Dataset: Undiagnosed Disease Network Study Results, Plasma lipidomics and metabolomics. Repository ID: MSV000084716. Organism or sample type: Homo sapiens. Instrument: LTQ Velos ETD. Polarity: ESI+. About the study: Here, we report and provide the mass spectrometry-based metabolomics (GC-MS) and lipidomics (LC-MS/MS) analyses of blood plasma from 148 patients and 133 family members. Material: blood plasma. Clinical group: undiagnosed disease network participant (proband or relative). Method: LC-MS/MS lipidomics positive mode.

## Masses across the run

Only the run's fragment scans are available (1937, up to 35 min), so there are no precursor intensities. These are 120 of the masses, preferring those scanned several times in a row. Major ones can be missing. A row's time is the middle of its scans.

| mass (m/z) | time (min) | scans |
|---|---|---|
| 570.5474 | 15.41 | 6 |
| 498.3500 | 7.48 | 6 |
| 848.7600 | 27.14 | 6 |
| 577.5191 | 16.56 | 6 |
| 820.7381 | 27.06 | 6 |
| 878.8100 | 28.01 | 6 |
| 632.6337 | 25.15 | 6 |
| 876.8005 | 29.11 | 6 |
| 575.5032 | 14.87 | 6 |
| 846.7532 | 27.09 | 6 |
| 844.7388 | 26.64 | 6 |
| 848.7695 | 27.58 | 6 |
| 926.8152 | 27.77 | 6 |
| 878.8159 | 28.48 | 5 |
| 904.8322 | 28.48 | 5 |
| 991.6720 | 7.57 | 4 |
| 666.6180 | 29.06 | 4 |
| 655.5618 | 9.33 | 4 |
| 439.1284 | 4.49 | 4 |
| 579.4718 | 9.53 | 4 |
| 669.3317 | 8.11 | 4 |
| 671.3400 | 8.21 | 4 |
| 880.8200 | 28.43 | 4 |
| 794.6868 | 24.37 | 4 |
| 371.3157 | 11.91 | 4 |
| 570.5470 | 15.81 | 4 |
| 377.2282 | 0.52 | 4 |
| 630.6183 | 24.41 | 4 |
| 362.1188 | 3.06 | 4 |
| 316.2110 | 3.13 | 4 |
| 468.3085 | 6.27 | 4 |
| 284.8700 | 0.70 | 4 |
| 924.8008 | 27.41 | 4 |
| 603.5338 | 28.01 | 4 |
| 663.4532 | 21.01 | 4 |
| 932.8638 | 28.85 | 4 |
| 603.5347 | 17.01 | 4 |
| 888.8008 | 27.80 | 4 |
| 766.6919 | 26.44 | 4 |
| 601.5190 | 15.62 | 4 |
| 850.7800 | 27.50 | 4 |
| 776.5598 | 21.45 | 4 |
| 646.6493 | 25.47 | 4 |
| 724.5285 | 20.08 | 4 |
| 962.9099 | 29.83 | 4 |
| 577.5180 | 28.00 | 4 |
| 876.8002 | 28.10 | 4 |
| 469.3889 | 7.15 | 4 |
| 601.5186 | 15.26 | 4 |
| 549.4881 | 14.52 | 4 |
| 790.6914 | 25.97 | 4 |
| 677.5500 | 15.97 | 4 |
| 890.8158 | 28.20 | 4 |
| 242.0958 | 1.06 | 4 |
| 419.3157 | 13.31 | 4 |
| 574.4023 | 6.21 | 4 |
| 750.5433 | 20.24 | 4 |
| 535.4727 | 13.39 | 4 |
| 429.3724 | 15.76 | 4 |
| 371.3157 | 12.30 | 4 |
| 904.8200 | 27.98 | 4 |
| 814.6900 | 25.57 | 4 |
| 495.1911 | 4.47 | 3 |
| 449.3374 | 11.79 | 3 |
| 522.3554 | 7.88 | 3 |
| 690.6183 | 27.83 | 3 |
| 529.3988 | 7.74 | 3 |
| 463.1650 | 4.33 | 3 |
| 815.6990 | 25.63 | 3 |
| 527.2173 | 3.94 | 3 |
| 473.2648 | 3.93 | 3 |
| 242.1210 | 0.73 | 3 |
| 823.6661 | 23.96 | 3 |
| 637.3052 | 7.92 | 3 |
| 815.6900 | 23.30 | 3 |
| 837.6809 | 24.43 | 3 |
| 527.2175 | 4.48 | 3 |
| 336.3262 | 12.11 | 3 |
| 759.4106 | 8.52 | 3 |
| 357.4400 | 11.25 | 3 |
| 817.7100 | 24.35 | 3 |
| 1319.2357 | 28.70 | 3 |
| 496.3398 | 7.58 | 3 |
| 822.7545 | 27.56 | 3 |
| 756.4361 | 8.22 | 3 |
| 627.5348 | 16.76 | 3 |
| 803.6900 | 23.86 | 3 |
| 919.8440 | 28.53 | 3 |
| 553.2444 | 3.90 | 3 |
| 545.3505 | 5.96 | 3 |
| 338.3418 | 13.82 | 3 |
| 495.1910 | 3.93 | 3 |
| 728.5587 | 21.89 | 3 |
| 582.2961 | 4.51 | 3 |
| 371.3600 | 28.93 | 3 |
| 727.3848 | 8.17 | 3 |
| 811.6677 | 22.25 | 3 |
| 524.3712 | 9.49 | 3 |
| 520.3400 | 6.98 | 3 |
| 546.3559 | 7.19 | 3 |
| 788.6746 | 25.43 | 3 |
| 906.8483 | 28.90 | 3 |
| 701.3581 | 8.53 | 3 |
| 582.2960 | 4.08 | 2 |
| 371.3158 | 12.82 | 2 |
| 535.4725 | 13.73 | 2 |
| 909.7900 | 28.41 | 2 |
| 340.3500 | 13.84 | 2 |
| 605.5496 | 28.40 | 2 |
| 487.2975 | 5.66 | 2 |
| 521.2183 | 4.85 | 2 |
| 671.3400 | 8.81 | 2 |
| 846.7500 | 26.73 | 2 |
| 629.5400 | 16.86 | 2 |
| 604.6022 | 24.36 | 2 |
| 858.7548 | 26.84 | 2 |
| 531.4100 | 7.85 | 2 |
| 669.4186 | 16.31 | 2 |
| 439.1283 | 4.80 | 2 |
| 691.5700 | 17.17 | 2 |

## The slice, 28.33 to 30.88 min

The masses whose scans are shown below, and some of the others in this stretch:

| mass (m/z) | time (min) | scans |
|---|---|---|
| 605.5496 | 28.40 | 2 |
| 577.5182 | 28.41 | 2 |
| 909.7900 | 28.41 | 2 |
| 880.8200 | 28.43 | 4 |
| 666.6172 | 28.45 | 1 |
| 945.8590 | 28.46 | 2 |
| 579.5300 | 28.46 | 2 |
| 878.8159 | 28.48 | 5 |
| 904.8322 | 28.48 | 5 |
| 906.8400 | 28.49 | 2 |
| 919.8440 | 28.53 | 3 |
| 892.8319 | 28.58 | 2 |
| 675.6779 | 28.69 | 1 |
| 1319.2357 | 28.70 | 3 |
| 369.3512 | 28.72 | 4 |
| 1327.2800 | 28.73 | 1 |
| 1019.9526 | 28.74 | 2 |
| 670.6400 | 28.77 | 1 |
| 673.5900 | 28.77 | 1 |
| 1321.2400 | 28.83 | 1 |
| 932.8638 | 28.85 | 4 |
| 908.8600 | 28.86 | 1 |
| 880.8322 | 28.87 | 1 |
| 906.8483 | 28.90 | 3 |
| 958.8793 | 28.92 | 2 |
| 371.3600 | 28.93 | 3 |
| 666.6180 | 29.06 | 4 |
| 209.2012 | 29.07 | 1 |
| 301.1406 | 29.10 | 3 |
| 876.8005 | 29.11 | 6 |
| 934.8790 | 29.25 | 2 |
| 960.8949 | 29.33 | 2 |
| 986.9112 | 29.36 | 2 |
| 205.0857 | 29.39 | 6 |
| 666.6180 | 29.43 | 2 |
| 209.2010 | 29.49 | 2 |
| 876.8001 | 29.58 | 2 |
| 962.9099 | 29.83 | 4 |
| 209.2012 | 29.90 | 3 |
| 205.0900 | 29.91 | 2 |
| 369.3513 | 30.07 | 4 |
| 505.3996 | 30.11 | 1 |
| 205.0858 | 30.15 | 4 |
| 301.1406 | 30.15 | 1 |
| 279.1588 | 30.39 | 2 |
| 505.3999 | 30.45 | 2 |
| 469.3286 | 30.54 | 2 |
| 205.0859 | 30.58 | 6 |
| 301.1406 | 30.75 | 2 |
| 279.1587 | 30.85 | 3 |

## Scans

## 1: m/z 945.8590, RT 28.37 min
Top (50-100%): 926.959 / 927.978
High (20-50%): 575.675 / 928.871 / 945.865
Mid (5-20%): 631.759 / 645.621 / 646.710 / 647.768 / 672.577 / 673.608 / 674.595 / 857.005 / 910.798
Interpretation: Ion formula probably C59H113N2O6+. Another ion of the same compound would help confirm this. Much of the strong signal is not assigned to this ion.

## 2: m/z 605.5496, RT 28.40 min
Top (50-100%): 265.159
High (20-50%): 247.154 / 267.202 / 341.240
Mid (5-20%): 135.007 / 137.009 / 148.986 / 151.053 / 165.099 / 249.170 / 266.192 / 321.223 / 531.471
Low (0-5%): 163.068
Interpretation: Ion formula probably C39H73O4+.

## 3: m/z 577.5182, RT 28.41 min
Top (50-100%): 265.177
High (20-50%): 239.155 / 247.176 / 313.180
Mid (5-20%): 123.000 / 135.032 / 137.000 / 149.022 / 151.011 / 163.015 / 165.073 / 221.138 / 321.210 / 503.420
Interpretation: Composition C37H69O4+; not identified further. A better scan would help confirm this. Much of the strong signal is not assigned to this ion.

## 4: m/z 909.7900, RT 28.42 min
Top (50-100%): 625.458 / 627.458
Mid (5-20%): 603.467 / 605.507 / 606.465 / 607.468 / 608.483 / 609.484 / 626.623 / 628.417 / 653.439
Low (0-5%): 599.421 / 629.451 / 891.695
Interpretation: Composition C57H106NaO6+; not identified further. A better scan would help confirm this.

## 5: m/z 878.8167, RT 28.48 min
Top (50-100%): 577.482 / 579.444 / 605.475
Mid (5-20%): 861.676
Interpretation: Composition C55H108NO6+; not identified further. A better scan would help confirm this. Much of the strong signal is not assigned to this ion.

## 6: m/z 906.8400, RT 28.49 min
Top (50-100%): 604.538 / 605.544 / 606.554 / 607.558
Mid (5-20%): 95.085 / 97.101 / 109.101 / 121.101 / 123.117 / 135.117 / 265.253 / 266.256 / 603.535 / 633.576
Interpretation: Ion formula probably C57H110NO6+. What was isolated is the M+2 isotope of that ion.

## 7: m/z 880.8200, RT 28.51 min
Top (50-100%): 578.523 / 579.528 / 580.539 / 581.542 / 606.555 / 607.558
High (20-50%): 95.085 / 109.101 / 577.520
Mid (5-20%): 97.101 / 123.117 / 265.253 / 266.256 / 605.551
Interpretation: Composition C55H108NO6+; not identified further. What was isolated is the M+2 isotope of that ion.

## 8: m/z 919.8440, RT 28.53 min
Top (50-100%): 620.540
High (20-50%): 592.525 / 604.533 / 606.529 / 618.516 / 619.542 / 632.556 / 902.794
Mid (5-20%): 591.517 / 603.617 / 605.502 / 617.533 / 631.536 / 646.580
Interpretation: Ion formula probably C57H111N2O6+. Another ion of the same compound would help confirm this.

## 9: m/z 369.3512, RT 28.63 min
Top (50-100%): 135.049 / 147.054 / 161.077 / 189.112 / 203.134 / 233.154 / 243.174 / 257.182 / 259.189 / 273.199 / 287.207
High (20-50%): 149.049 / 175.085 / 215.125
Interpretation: Composition C27H45+; not identified further. A better scan would help confirm this. Much of the strong signal is not assigned to this ion.

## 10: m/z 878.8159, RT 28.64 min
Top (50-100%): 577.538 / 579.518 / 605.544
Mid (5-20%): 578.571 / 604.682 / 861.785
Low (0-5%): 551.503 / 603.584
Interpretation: Composition C55H108NO6+; not identified further. A better scan would help confirm this.

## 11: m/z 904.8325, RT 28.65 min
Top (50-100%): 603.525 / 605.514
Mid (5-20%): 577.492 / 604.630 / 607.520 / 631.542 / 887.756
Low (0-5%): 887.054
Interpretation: Composition C57H110NO6+; not identified further. A better scan would help confirm this. Confidence 0.97.
Peaks:
  605.514 C38H69O5+
  603.525 C38H69NO4+•

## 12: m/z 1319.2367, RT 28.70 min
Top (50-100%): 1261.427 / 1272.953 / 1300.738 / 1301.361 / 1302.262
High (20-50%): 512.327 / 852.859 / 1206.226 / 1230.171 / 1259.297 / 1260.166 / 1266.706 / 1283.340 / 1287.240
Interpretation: Ion formula probably C90H160NO4+. Another ion of the same compound would help confirm this.

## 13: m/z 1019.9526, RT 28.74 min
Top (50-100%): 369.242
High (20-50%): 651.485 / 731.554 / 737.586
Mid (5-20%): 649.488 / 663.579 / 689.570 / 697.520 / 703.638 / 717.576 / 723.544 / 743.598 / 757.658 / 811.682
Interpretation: Ion formula probably C72H123O2+. A better scan would help confirm this. Much of the strong signal is not assigned to this ion.

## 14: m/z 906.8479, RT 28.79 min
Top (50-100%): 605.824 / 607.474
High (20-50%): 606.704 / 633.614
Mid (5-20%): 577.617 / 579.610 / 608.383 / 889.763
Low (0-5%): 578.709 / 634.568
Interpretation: Ion formula probably C57H112NO6+.

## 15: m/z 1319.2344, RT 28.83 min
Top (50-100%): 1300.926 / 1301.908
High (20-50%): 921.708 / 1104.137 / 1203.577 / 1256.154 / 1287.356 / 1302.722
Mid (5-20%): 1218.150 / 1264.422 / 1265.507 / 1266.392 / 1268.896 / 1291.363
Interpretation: Ion formula probably C90H160NO4+. Another ion of the same compound would help confirm this.

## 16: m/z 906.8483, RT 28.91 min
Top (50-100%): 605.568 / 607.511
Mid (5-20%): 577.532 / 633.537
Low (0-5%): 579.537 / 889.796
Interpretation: Ion formula probably C57H112NO6+. A better scan would help confirm this.

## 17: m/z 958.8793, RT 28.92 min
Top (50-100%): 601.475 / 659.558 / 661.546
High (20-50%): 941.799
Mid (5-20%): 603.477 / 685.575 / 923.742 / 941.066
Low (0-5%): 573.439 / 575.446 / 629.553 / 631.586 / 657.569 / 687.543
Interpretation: Ion formula probably C61H116NO6+.

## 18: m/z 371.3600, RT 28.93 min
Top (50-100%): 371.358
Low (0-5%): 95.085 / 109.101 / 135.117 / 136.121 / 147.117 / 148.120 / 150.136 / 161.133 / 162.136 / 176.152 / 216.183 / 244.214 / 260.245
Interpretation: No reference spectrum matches. No confident formula. Fragments with one fitting formula: 161.133 C12H17+, 147.117 C11H15+, 135.117 C10H15+, 109.101 C8H13+, 95.085 C7H11+.

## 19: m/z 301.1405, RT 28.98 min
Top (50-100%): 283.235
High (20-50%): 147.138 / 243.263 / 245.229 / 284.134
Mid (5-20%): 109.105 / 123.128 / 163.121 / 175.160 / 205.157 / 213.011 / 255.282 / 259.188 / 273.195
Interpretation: Ion formula probably C16H22NaO4+. A better scan would help confirm this. Much of the strong signal is not assigned to this ion.

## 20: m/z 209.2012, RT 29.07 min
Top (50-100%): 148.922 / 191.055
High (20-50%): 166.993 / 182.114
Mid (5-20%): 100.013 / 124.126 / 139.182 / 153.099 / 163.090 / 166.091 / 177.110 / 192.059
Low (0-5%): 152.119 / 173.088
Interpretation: Composition C13H25N2+; not identified further. A better scan would help confirm this. Much of the strong signal is not assigned to this ion.

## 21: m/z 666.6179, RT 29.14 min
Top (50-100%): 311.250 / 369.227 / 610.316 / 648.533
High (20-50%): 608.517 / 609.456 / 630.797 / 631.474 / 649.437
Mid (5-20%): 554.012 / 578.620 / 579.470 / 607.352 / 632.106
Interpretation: Ion formula probably C45H80NO2+. A better scan would help confirm this. Much of the strong signal is not assigned to this ion.

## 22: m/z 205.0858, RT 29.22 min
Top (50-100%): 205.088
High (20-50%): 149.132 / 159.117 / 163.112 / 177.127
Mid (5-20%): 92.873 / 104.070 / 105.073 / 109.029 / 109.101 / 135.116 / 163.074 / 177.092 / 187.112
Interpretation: Composition C12H13O3+; not identified further. A better scan would help confirm this.

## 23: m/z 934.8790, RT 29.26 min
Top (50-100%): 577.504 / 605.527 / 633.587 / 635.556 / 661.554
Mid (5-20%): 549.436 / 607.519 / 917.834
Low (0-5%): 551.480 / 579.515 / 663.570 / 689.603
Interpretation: Composition C59H116NO6+; not identified further.

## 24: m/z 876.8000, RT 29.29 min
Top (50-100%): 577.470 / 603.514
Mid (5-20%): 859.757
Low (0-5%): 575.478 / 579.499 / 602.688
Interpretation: Ion formula probably C55H106NO6+. Confidence 0.62.
Peaks:
  579.499 C36H67O5+
  577.470 C35H63NO5+•

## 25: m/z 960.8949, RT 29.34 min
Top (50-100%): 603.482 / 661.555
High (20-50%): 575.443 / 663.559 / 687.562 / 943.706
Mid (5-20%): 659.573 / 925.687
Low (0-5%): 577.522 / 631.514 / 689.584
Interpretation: Ion formula probably C61H118NO6+. Much of the strong signal is not assigned to this ion.

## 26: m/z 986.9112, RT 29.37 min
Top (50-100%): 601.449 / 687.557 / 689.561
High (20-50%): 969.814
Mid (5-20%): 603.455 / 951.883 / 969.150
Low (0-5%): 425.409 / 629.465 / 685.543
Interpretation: Ion formula probably C63H120NO6+. Much of the strong signal is not assigned to this ion.

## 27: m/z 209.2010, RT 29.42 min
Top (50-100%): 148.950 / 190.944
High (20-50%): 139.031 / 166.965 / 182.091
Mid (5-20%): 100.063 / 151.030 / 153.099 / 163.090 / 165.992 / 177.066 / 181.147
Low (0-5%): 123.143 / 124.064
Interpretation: Composition C13H25N2+; not identified further. A better scan would help confirm this. Much of the strong signal is not assigned to this ion.

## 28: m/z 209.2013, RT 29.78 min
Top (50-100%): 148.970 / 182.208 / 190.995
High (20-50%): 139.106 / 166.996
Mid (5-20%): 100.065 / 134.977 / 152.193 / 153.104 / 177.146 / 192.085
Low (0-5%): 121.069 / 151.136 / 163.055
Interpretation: Composition C13H25N2+; not identified further. A better scan would help confirm this. Much of the strong signal is not assigned to this ion.

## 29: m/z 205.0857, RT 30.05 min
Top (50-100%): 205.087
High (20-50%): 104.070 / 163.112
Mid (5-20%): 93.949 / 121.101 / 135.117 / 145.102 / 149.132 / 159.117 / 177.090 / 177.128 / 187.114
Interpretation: Ion formula probably C12H13O3+. A better scan would help confirm this.

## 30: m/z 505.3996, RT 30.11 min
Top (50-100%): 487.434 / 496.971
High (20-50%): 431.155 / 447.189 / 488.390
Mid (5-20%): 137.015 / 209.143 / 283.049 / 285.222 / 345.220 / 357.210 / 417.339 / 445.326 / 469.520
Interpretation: Ion formula probably C30H53N2O4+. A better scan would help confirm this. Much of the strong signal is not assigned to this ion.

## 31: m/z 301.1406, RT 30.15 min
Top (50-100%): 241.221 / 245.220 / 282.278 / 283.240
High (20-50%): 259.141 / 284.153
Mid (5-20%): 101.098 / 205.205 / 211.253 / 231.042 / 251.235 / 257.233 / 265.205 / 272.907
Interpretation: Ion formula probably C16H22NaO4+. A better scan would help confirm this. Much of the strong signal is not assigned to this ion.

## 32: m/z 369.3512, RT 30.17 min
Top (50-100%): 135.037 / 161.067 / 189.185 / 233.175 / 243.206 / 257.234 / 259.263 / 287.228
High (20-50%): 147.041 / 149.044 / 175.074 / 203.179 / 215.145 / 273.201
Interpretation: Composition C27H45+; not identified further. A better scan would help confirm this. Much of the strong signal is not assigned to this ion.

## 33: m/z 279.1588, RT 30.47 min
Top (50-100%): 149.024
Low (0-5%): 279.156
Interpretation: Likely formula C16H22O4 ([M+H]+, ion C16H23O4+). Confidence 0.81.
Structure candidates for C16H22O4 [M+H]+, most likely first:
  0.27 Dibutyl phthalate, CCCCOC(=O)c1ccccc1C(=O)OCCCC
  0.06 Diisobutyl phthalate, CC(C)COC(=O)c1ccccc1C(=O)OCC(C)C
  0.06 Octyl hydrogen phthalate, CCCCCCCCOC(=O)c1ccccc1C(=O)O
  0.61 other
Peaks:
  149.024 C8H5O3+

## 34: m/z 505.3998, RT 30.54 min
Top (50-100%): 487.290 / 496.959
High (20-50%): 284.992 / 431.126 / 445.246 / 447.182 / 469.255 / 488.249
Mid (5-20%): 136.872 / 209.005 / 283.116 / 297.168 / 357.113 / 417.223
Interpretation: Ion formula probably C30H53N2O4+. A better scan would help confirm this. Much of the strong signal is not assigned to this ion.

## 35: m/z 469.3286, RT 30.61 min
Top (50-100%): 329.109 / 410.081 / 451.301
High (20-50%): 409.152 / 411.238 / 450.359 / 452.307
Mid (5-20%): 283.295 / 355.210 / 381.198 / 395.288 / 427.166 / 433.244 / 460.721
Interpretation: Composition C28H46NaO4+; not identified further. Another ion of the same compound would help confirm this.

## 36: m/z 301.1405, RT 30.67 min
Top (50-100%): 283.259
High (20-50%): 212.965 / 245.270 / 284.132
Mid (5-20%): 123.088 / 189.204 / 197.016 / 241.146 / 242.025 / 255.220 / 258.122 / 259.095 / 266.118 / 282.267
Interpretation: Ion formula probably C16H22NaO4+. A better scan would help confirm this. Much of the strong signal is not assigned to this ion.

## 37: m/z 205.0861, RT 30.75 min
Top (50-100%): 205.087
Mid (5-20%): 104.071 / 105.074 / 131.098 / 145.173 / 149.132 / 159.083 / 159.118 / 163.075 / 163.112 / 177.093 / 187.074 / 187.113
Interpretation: Ion formula probably C12H13O3+. A better scan would help confirm this.

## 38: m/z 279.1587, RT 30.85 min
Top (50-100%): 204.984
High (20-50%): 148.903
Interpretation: Ion formula probably C16H23O4+. Much of the strong signal is not assigned to this ion.

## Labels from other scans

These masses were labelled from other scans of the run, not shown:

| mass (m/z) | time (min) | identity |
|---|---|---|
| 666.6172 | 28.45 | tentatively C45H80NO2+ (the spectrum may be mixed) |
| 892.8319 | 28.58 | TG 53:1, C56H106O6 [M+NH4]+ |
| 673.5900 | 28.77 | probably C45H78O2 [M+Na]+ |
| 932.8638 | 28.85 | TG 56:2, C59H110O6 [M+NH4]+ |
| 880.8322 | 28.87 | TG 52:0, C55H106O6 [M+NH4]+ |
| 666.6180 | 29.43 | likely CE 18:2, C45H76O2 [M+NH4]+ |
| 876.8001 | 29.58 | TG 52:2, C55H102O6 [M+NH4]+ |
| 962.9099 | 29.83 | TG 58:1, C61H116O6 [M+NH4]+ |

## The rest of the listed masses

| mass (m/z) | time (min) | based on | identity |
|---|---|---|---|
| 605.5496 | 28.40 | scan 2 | tentatively C39H73O4+ |
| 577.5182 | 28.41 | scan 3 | probably C37H69O4+ (the spectrum may be mixed) |
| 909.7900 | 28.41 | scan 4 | probably C57H106NaO6+ |
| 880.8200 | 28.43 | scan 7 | perhaps an isotope peak of C55H108NO6+ |
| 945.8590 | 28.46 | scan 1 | tentatively C59H113N2O6+ (the spectrum may be mixed) |
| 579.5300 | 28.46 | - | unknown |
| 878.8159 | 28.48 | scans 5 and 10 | probably C55H108NO6+ (the spectrum may be mixed) |
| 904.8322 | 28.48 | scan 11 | probably C57H110NO6+ |
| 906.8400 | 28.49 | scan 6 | perhaps an isotope peak of C57H110NO6+ |
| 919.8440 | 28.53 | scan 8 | tentatively C57H111N2O6+ |
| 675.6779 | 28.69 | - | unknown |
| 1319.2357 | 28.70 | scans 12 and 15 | tentatively C90H160NO4+ |
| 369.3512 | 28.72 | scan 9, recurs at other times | probably C27H45+ (the spectrum may be mixed) (perhaps background, or a peak's tail) |
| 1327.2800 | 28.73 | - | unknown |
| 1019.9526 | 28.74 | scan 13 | tentatively C72H123O2+ (the spectrum may be mixed) |
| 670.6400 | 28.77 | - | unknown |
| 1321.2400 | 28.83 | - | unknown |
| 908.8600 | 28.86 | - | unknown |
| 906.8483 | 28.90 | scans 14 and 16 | tentatively C57H112NO6+ |
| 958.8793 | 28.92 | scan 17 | tentatively C61H116NO6+ |
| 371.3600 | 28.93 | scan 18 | unknown |
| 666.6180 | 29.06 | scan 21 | tentatively C45H80NO2+ (the spectrum may be mixed) |
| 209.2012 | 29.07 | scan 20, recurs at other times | probably C13H25N2+ (the spectrum may be mixed) (perhaps background, or a peak's tail) |
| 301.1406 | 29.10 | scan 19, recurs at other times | tentatively C16H22NaO4+ (the spectrum may be mixed) (perhaps background, or a peak's tail) |
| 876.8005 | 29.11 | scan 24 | tentatively C55H106NO6+ |
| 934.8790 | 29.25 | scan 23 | probably C59H116NO6+ |
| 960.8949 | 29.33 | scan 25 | tentatively C61H118NO6+ (the spectrum may be mixed) |
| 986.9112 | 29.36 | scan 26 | tentatively C63H120NO6+ (the spectrum may be mixed) |
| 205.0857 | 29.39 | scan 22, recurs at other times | probably C12H13O3+ (perhaps background, or a peak's tail) |
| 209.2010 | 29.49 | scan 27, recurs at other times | probably C13H25N2+ (the spectrum may be mixed) (perhaps background, or a peak's tail) |
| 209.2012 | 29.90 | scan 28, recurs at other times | probably C13H25N2+ (the spectrum may be mixed) (perhaps background, or a peak's tail) |
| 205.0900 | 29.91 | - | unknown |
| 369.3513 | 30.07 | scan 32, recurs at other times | probably C27H45+ (the spectrum may be mixed) (perhaps background, or a peak's tail) |
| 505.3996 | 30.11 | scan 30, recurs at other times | tentatively C30H53N2O4+ (the spectrum may be mixed) (perhaps background, or a peak's tail) |
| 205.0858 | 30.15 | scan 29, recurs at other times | tentatively C12H13O3+ (perhaps background, or a peak's tail) |
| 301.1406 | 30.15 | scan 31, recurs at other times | tentatively C16H22NaO4+ (the spectrum may be mixed) (perhaps background, or a peak's tail) |
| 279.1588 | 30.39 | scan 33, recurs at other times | probably C16H22O4 [M+H]+ (perhaps background, or a peak's tail) |
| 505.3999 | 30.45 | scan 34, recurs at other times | tentatively C30H53N2O4+ (the spectrum may be mixed) (perhaps background, or a peak's tail) |
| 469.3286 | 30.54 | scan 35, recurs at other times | probably C28H46NaO4+ (perhaps background, or a peak's tail) |
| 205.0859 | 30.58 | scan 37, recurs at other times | tentatively C12H13O3+ (perhaps background, or a peak's tail) |
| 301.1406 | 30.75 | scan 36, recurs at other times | tentatively C16H22NaO4+ (the spectrum may be mixed) (perhaps background, or a peak's tail) |
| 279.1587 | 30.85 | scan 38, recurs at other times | tentatively C16H23O4+ (the spectrum may be mixed) (perhaps background, or a peak's tail) |